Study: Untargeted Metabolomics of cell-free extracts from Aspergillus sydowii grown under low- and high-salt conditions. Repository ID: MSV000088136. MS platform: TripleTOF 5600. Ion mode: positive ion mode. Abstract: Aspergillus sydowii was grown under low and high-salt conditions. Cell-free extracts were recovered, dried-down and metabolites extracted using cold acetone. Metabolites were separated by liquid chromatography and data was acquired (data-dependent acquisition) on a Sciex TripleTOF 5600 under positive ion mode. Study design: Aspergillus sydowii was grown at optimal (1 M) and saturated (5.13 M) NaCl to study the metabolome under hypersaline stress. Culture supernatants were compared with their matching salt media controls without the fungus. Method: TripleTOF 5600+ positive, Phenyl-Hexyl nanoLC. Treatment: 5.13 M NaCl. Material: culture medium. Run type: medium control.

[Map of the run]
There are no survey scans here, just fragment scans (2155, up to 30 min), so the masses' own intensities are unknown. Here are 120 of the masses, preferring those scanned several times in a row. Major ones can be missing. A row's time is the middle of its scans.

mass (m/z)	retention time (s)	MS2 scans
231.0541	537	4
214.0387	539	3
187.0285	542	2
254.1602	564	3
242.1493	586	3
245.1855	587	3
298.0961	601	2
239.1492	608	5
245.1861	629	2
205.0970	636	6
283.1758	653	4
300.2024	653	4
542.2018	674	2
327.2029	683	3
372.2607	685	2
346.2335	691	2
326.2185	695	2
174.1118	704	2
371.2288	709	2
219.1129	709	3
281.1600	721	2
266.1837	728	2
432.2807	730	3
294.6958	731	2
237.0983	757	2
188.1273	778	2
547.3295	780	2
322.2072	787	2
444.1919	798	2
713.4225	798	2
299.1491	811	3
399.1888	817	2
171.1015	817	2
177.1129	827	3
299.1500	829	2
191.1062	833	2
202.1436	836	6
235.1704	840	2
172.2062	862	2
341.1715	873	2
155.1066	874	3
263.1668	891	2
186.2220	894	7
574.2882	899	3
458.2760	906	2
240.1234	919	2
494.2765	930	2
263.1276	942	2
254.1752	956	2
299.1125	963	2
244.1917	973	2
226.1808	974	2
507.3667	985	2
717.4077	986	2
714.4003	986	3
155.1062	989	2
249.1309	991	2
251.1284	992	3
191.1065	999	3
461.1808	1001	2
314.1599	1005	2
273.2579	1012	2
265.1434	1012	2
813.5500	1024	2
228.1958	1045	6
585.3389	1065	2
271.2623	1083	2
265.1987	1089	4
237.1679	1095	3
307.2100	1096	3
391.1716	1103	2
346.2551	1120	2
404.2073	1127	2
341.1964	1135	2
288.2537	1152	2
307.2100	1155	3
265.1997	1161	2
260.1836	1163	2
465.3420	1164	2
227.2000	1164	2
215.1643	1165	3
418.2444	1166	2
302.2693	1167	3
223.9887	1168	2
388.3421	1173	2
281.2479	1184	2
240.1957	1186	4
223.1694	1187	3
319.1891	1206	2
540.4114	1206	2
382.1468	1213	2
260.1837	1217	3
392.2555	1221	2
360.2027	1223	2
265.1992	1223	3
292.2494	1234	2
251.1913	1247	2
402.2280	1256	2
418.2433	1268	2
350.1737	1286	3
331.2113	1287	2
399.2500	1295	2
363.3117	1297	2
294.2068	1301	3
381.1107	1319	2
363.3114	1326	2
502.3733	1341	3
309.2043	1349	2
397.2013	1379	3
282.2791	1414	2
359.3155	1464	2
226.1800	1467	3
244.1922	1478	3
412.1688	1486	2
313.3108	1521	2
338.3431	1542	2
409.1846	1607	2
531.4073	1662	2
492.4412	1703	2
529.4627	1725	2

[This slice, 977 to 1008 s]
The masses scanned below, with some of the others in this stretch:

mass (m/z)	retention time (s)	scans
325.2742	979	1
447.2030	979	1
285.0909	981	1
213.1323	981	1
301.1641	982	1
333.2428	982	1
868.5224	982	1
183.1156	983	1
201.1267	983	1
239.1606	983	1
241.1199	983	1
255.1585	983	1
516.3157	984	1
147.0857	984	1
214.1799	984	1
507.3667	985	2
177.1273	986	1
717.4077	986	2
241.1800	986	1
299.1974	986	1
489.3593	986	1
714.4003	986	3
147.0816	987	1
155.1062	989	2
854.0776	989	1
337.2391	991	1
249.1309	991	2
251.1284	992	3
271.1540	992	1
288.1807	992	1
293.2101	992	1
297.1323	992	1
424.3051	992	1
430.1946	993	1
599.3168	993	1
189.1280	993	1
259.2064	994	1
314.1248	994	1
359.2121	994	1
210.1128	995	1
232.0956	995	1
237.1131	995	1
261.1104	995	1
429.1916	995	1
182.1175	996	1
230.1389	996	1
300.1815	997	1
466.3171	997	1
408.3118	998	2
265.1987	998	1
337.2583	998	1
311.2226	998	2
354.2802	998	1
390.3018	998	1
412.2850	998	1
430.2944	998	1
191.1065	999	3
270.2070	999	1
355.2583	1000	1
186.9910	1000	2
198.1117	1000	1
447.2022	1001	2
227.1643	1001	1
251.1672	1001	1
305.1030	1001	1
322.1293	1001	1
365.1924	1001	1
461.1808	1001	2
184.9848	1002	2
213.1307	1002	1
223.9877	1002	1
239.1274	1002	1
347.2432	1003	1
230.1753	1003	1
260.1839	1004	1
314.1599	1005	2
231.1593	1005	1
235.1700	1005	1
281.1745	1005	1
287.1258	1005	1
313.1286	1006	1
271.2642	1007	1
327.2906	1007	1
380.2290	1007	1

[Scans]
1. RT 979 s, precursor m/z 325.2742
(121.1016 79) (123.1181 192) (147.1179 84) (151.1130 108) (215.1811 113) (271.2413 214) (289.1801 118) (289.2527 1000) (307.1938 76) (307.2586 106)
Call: Ion C20H37O3+, likely [M+H]+ of C20H36O3; structure open.
Peaks:
- 121.1016: C9H13+
- 123.1181: C9H15+
- 147.1179: C11H15+
- 151.1130: C10H15O+
- 271.2413: C20H31+ (3 H2O lost)
- 289.2527: C20H33O+ (2 H2O lost)

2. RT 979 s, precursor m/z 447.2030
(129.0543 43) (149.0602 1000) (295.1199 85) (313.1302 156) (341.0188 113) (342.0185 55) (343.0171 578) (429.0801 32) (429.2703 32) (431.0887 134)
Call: Ion formula probably C24H31O8+.
Peaks:
- 129.0543: C6H9O3+
- 149.0602: C9H9O2+
- 295.1199: C15H19O6+
- 313.1302: C15H21O7+
Chance of each structure for C24H30O8 [M+H]+:
- 0.29 O=C(OCCOCCOCCOCCOCCOC(=O)c1ccccc1)c1ccccc1
- 0.71 something else

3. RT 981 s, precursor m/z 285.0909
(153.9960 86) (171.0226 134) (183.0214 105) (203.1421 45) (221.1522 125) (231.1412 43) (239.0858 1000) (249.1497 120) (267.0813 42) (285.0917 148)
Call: Formula candidates: C20H13O2+, score 0.70; C12H17N2O4S+, score 0.29. Assuming C20H13O2+: assigned product ions: 267.0813 C20H11O+, 239.0858 C19H11+. Mass differences fit CH2O2 to 239.0858.

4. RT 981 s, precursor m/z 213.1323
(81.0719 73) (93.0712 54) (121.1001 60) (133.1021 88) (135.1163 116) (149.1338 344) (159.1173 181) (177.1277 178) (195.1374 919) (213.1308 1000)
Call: Ion formula probably C12H21OS+. The call may need more than this one scan.

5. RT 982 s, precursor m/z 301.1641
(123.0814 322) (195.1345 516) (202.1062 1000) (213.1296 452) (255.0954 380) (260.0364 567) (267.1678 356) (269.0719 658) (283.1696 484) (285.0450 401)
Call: No annotation.

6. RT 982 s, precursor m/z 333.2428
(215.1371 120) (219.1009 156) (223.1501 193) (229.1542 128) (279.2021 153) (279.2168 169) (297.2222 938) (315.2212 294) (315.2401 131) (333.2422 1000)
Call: Ion formula C21H33O3+; adduct and structure open.

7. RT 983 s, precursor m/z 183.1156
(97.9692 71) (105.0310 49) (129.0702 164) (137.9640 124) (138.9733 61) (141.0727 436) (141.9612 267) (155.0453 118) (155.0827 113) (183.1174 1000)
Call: Small ions: 129.0702 C10H9+.

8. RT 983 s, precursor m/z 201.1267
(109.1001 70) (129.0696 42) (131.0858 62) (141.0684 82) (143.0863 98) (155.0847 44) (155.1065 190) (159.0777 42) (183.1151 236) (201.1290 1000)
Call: Ion formula probably C14H17O+. A better scan would help confirm this.

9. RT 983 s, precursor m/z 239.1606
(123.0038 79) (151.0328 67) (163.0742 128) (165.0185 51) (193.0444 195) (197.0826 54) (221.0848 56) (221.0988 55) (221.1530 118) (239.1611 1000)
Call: Ion formula probably C12H24NaO3+. Another ion of the same compound would help confirm this.

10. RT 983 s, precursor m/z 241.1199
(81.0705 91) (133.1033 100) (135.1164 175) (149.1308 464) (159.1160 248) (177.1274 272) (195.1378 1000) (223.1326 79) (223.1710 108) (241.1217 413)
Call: Small ions: 81.0705 C6H9+.

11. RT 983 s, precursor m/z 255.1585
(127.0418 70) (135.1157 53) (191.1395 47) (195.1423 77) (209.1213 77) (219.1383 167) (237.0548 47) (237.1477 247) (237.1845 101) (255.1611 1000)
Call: Ion formula probably C14H23O4+.

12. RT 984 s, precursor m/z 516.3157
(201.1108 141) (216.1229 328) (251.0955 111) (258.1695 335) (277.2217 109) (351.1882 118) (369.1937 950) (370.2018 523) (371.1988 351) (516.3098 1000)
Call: Unknown.

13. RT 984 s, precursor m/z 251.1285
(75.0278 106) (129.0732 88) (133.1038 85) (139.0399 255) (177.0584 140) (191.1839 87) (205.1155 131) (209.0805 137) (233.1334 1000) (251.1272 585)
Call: Ion formula probably C14H19O4+. The call may need more than this one scan. Some main peaks are unassigned, so the spectrum may be mixed.

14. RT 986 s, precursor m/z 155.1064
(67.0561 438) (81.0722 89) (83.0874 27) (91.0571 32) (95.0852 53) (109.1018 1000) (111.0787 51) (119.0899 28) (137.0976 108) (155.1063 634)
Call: Ion formula C9H15O2+; adduct and structure open. A better scan would help confirm this.
Peaks:
- 95.0852: C7H11+ (C2H4O2 lost)
- 109.1018: C8H13+ (CH2O2 lost)
- 137.0976: C9H13O+ (H2O lost)
- 155.1063: C9H15O2+ precursor

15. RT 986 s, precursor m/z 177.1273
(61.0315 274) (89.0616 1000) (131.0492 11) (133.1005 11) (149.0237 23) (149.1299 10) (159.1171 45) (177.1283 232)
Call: Ion formula C12H17O+; adduct and structure open. Another ion of the same compound would help confirm this. Some main peaks are unassigned, so the spectrum may be mixed.

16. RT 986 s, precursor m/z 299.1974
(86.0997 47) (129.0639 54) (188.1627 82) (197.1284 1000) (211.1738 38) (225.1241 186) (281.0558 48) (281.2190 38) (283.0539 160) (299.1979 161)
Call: Formula candidates: C15H27N2O4+, score 0.08.

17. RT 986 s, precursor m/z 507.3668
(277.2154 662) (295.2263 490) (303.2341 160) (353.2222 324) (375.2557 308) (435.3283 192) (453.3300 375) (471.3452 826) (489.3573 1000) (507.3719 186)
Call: Ion formula probably C30H51O6+.
Peaks:
- 277.2154: C18H29O2+
- 295.2263: C18H31O3+
- 303.2341: C20H31O2+
- 375.2557: C23H35O4+
- 435.3283: C30H43O2+
- 471.3452: C30H47O4+ (2 H2O lost)
- 489.3573: C30H49O5+ (H2O lost)
- 507.3719: C30H51O6+ precursor

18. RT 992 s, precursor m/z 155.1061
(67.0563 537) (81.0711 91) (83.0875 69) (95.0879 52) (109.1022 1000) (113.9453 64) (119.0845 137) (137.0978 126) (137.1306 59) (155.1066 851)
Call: Ion C9H15O2+, likely [M+H]+ of C9H14O2; structure open. A better scan would help confirm this.
Peaks:
- 81.0711: C6H9+ (C3H6O2 lost)
- 109.1022: C8H13+ (CH2O2 lost)
- 137.0978: C9H13O+ (H2O lost)
- 155.1066: C9H15O2+ precursor

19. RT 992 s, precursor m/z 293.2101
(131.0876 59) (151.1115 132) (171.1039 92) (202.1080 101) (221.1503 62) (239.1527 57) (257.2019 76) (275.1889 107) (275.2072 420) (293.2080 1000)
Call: Unknown.

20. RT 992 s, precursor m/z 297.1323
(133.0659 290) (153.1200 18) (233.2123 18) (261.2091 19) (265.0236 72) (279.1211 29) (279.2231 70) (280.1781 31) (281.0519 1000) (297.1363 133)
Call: Reads as siloxane background ion.

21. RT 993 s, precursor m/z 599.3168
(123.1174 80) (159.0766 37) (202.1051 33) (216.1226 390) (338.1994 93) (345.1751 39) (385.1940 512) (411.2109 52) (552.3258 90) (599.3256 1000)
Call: Small ions: 159.0766 C6H11N2O3+, 123.1174 C9H15+.

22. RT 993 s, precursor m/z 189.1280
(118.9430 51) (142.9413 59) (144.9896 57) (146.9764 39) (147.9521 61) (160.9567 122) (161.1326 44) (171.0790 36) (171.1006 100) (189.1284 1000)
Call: Ion formula probably C13H17O+. May be an in-source fragment.

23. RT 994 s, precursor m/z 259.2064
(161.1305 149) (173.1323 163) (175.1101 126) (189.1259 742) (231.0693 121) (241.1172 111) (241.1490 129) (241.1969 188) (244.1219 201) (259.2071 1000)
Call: Ion formula probably C18H27O+.

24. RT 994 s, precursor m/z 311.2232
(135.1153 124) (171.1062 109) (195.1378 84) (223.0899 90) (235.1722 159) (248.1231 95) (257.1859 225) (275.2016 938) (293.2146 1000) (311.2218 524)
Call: Ion C18H31O4+, likely [M+H]+ of C18H30O4; structure open.

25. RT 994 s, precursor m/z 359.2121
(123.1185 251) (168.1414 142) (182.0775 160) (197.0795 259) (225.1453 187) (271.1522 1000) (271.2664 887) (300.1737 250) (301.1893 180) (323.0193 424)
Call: Ion formula probably C24H27N2O+.

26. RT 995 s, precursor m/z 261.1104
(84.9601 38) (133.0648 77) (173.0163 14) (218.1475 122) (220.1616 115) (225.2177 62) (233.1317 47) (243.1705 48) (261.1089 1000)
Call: Ion formula probably C13H18NaO4+. Another ion of the same compound would help confirm this.

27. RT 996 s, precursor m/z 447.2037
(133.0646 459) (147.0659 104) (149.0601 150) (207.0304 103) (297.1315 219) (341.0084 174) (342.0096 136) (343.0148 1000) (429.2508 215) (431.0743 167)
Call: Ion formula probably C24H31O8+. A better scan would help confirm this.

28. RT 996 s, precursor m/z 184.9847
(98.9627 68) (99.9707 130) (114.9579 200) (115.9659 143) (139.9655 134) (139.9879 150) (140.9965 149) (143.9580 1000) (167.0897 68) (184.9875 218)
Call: Reads as inorganic or metal-containing ion.

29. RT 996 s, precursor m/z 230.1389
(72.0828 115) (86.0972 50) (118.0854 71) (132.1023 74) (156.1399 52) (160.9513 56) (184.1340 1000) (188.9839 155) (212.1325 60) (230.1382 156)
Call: Ion formula probably C11H20NO4+. The call may need more than this one scan.
Peaks:
- 86.0972: C5H12N+
- 132.1023: C6H14NO2+ (C5H6O2 lost)
- 156.1399: C9H18NO+ (C2H2O3 lost)
- 184.1340: C10H18NO2+ (CH2O2 lost)
- 230.1382: C11H20NO4+ precursor

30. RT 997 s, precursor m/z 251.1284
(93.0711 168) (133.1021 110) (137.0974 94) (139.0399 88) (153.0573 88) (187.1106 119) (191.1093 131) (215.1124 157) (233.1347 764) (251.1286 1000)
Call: Ion formula C14H19O4+; adduct and structure open. A better scan would help confirm this.

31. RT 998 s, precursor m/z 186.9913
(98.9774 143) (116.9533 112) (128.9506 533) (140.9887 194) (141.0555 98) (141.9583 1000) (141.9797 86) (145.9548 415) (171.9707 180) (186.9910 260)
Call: Reads as inorganic or metal-containing ion.

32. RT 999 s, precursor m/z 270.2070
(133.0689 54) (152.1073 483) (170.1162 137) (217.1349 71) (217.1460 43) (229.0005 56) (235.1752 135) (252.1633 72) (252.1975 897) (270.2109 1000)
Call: Formula candidates: C15H28NO3+, score 0.91. Top candidate: [M+H]+ of C15H27NO3. Assuming C15H28NO3+: assigned ions: 252.1975 C15H26NO2+, 152.1073 C9H14NO+. Mass differences fit H2O to 252.1975.

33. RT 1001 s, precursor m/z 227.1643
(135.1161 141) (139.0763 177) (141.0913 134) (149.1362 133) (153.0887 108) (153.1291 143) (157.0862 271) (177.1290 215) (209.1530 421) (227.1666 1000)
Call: Ion C13H23O3+, likely [M+H]+ of C13H22O3; structure open.
Peaks:
- 139.0763: C8H11O2+ (C5H12O lost)
- 141.0913: C8H13O2+ (C5H10O lost)
- 153.1291: C10H17O+ (C3H6O2 lost)
- 157.0862: C8H13O3+ (C5H10 lost)
- 177.1290: C12H17O+
- 209.1530: C13H21O2+ (H2O lost)
- 227.1666: C13H23O3+ precursor

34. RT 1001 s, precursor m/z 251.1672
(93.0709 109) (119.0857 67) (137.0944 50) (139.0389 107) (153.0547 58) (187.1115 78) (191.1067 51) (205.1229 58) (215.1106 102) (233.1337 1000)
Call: Unknown.

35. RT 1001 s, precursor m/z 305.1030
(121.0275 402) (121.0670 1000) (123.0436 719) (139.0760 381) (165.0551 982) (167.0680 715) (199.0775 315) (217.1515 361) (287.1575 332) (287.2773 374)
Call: Ion formula probably C16H17O6+. A better scan would help confirm this.

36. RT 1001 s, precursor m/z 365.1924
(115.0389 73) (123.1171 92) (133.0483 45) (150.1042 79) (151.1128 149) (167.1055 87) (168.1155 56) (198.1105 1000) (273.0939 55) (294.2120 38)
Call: Small ions: 123.1171 C9H15+, 115.0389 C5H7O3+.

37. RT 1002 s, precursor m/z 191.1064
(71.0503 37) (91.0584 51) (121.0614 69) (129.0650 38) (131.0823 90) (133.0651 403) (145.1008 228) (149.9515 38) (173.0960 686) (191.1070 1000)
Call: Ion formula probably C12H15O2+. May be an in-source fragment.
Peaks:
- 71.0503: C4H7O+
- 133.0651: C9H9O+ (C3H6O lost)
- 145.1008: C11H13+ (CH2O2 lost)
- 173.0960: C12H13O+ (H2O lost)
- 191.1070: C12H15O2+ precursor

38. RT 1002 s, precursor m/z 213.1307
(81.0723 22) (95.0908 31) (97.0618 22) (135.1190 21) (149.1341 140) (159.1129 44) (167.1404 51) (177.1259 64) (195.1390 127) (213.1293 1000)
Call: Small ions: 149.1341 C11H17+.

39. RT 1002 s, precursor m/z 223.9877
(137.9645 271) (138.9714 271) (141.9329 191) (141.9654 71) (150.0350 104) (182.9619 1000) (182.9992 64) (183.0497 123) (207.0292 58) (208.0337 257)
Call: Reads as inorganic or metal-containing ion.

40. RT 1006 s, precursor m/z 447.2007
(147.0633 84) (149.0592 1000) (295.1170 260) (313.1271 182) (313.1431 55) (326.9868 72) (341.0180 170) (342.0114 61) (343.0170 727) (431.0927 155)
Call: Ion formula probably C24H31O8+.
Peaks:
- 149.0592: C9H9O2+
- 295.1170: C15H19O6+
- 313.1271: C15H21O7+
- 313.1431: C19H21O4+
Chance of each structure for C24H30O8 [M+H]+:
- 0.28 O=C(OCCOCCOCCOCCOCCOC(=O)c1ccccc1)c1ccccc1
- 0.72 something else

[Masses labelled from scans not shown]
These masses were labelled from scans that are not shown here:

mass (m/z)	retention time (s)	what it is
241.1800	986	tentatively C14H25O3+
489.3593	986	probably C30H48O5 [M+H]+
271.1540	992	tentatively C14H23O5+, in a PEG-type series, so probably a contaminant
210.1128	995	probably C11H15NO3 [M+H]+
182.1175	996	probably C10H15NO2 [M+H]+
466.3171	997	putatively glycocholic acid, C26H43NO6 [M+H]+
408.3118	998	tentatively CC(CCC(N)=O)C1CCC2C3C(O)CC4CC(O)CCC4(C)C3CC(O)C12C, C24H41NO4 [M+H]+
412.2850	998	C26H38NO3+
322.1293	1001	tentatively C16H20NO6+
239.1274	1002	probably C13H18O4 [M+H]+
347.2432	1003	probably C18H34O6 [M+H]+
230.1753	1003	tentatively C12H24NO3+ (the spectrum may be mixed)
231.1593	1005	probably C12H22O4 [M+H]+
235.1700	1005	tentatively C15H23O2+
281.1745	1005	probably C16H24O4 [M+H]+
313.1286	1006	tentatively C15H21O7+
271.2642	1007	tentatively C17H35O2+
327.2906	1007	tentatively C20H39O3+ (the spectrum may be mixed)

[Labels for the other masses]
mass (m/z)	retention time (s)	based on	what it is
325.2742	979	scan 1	probably C20H36O3 [M+H]+
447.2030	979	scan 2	tentatively C24H31O8+
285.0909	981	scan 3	no label
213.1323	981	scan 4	tentatively C12H21OS+
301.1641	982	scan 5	no label
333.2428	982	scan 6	probably C21H33O3+
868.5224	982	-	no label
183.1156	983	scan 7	no label
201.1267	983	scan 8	tentatively C14H17O+
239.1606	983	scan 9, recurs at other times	tentatively C12H24NaO3+ (perhaps background, or a peak's tail)
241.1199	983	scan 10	no label
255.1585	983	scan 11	tentatively C14H23O4+
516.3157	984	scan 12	no label
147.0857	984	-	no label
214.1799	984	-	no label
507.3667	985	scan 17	tentatively C30H51O6+
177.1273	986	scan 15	probably C12H17O+ (the spectrum may be mixed)
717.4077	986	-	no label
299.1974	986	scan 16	no label
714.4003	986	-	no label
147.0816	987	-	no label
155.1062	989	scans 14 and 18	probably C9H14O2 [M+H]+
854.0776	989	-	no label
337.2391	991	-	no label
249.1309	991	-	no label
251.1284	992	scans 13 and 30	tentatively C14H19O4+ (the spectrum may be mixed)
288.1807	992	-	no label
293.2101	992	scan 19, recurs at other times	no label (perhaps background, or a peak's tail)
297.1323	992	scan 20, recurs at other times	probably a siloxane background ion (perhaps background, or a peak's tail)
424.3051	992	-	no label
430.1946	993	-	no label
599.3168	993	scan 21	no label
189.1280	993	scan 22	tentatively C13H17O+
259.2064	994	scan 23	tentatively C18H27O+
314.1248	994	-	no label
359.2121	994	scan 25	tentatively C24H27N2O+
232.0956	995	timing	probably [M+Na]+ of the molecule that gives 210.1128 (C11H15NO3)
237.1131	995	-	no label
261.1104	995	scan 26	tentatively C13H18NaO4+
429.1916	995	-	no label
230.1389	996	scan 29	tentatively C11H20NO4+
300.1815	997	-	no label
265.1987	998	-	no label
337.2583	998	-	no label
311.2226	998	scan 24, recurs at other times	probably C18H30O4 [M+H]+ (perhaps background, or a peak's tail)
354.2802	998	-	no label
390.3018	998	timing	probably [M+H-H2O]+ of the molecule that gives 408.3118 (C24H41NO4)
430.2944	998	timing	probably [M+H-2H2O]+ of the molecule that gives 466.3171 (putatively glycocholic acid)
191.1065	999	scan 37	tentatively C12H15O2+
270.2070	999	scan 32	no label
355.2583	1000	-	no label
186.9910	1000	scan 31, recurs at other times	probably an inorganic or metal-containing ion (perhaps background, or a peak's tail)
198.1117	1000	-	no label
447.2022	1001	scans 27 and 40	tentatively C24H31O8+
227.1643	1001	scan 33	probably C13H22O3 [M+H]+
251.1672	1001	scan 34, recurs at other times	no label (perhaps background, or a peak's tail)
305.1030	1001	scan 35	tentatively C16H17O6+
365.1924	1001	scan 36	no label
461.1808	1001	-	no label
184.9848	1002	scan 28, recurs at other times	probably an inorganic or metal-containing ion (perhaps background, or a peak's tail)
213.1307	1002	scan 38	no label
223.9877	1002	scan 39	probably an inorganic or metal-containing ion
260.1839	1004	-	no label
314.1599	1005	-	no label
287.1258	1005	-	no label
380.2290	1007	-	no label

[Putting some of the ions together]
- At 995 s, 2 masses probably come from one molecule, C11H15NO3: 210.1128 [M+H]+ and 232.0956 [M+Na]+.
- At 997 s, 2 masses probably come from one molecule, putatively glycocholic acid (C26H43NO6): 466.3171 [M+H]+ and 430.2944 [M+H-2H2O]+.
- At 998 s, 2 masses probably come from one molecule, tentatively CC(CCC(N)=O)C1CCC2C3C(O)CC4CC(O)CCC4(C)C3CC(O)C12C (C24H41NO4): 408.3118 [M+H]+ and 390.3018 [M+H-H2O]+.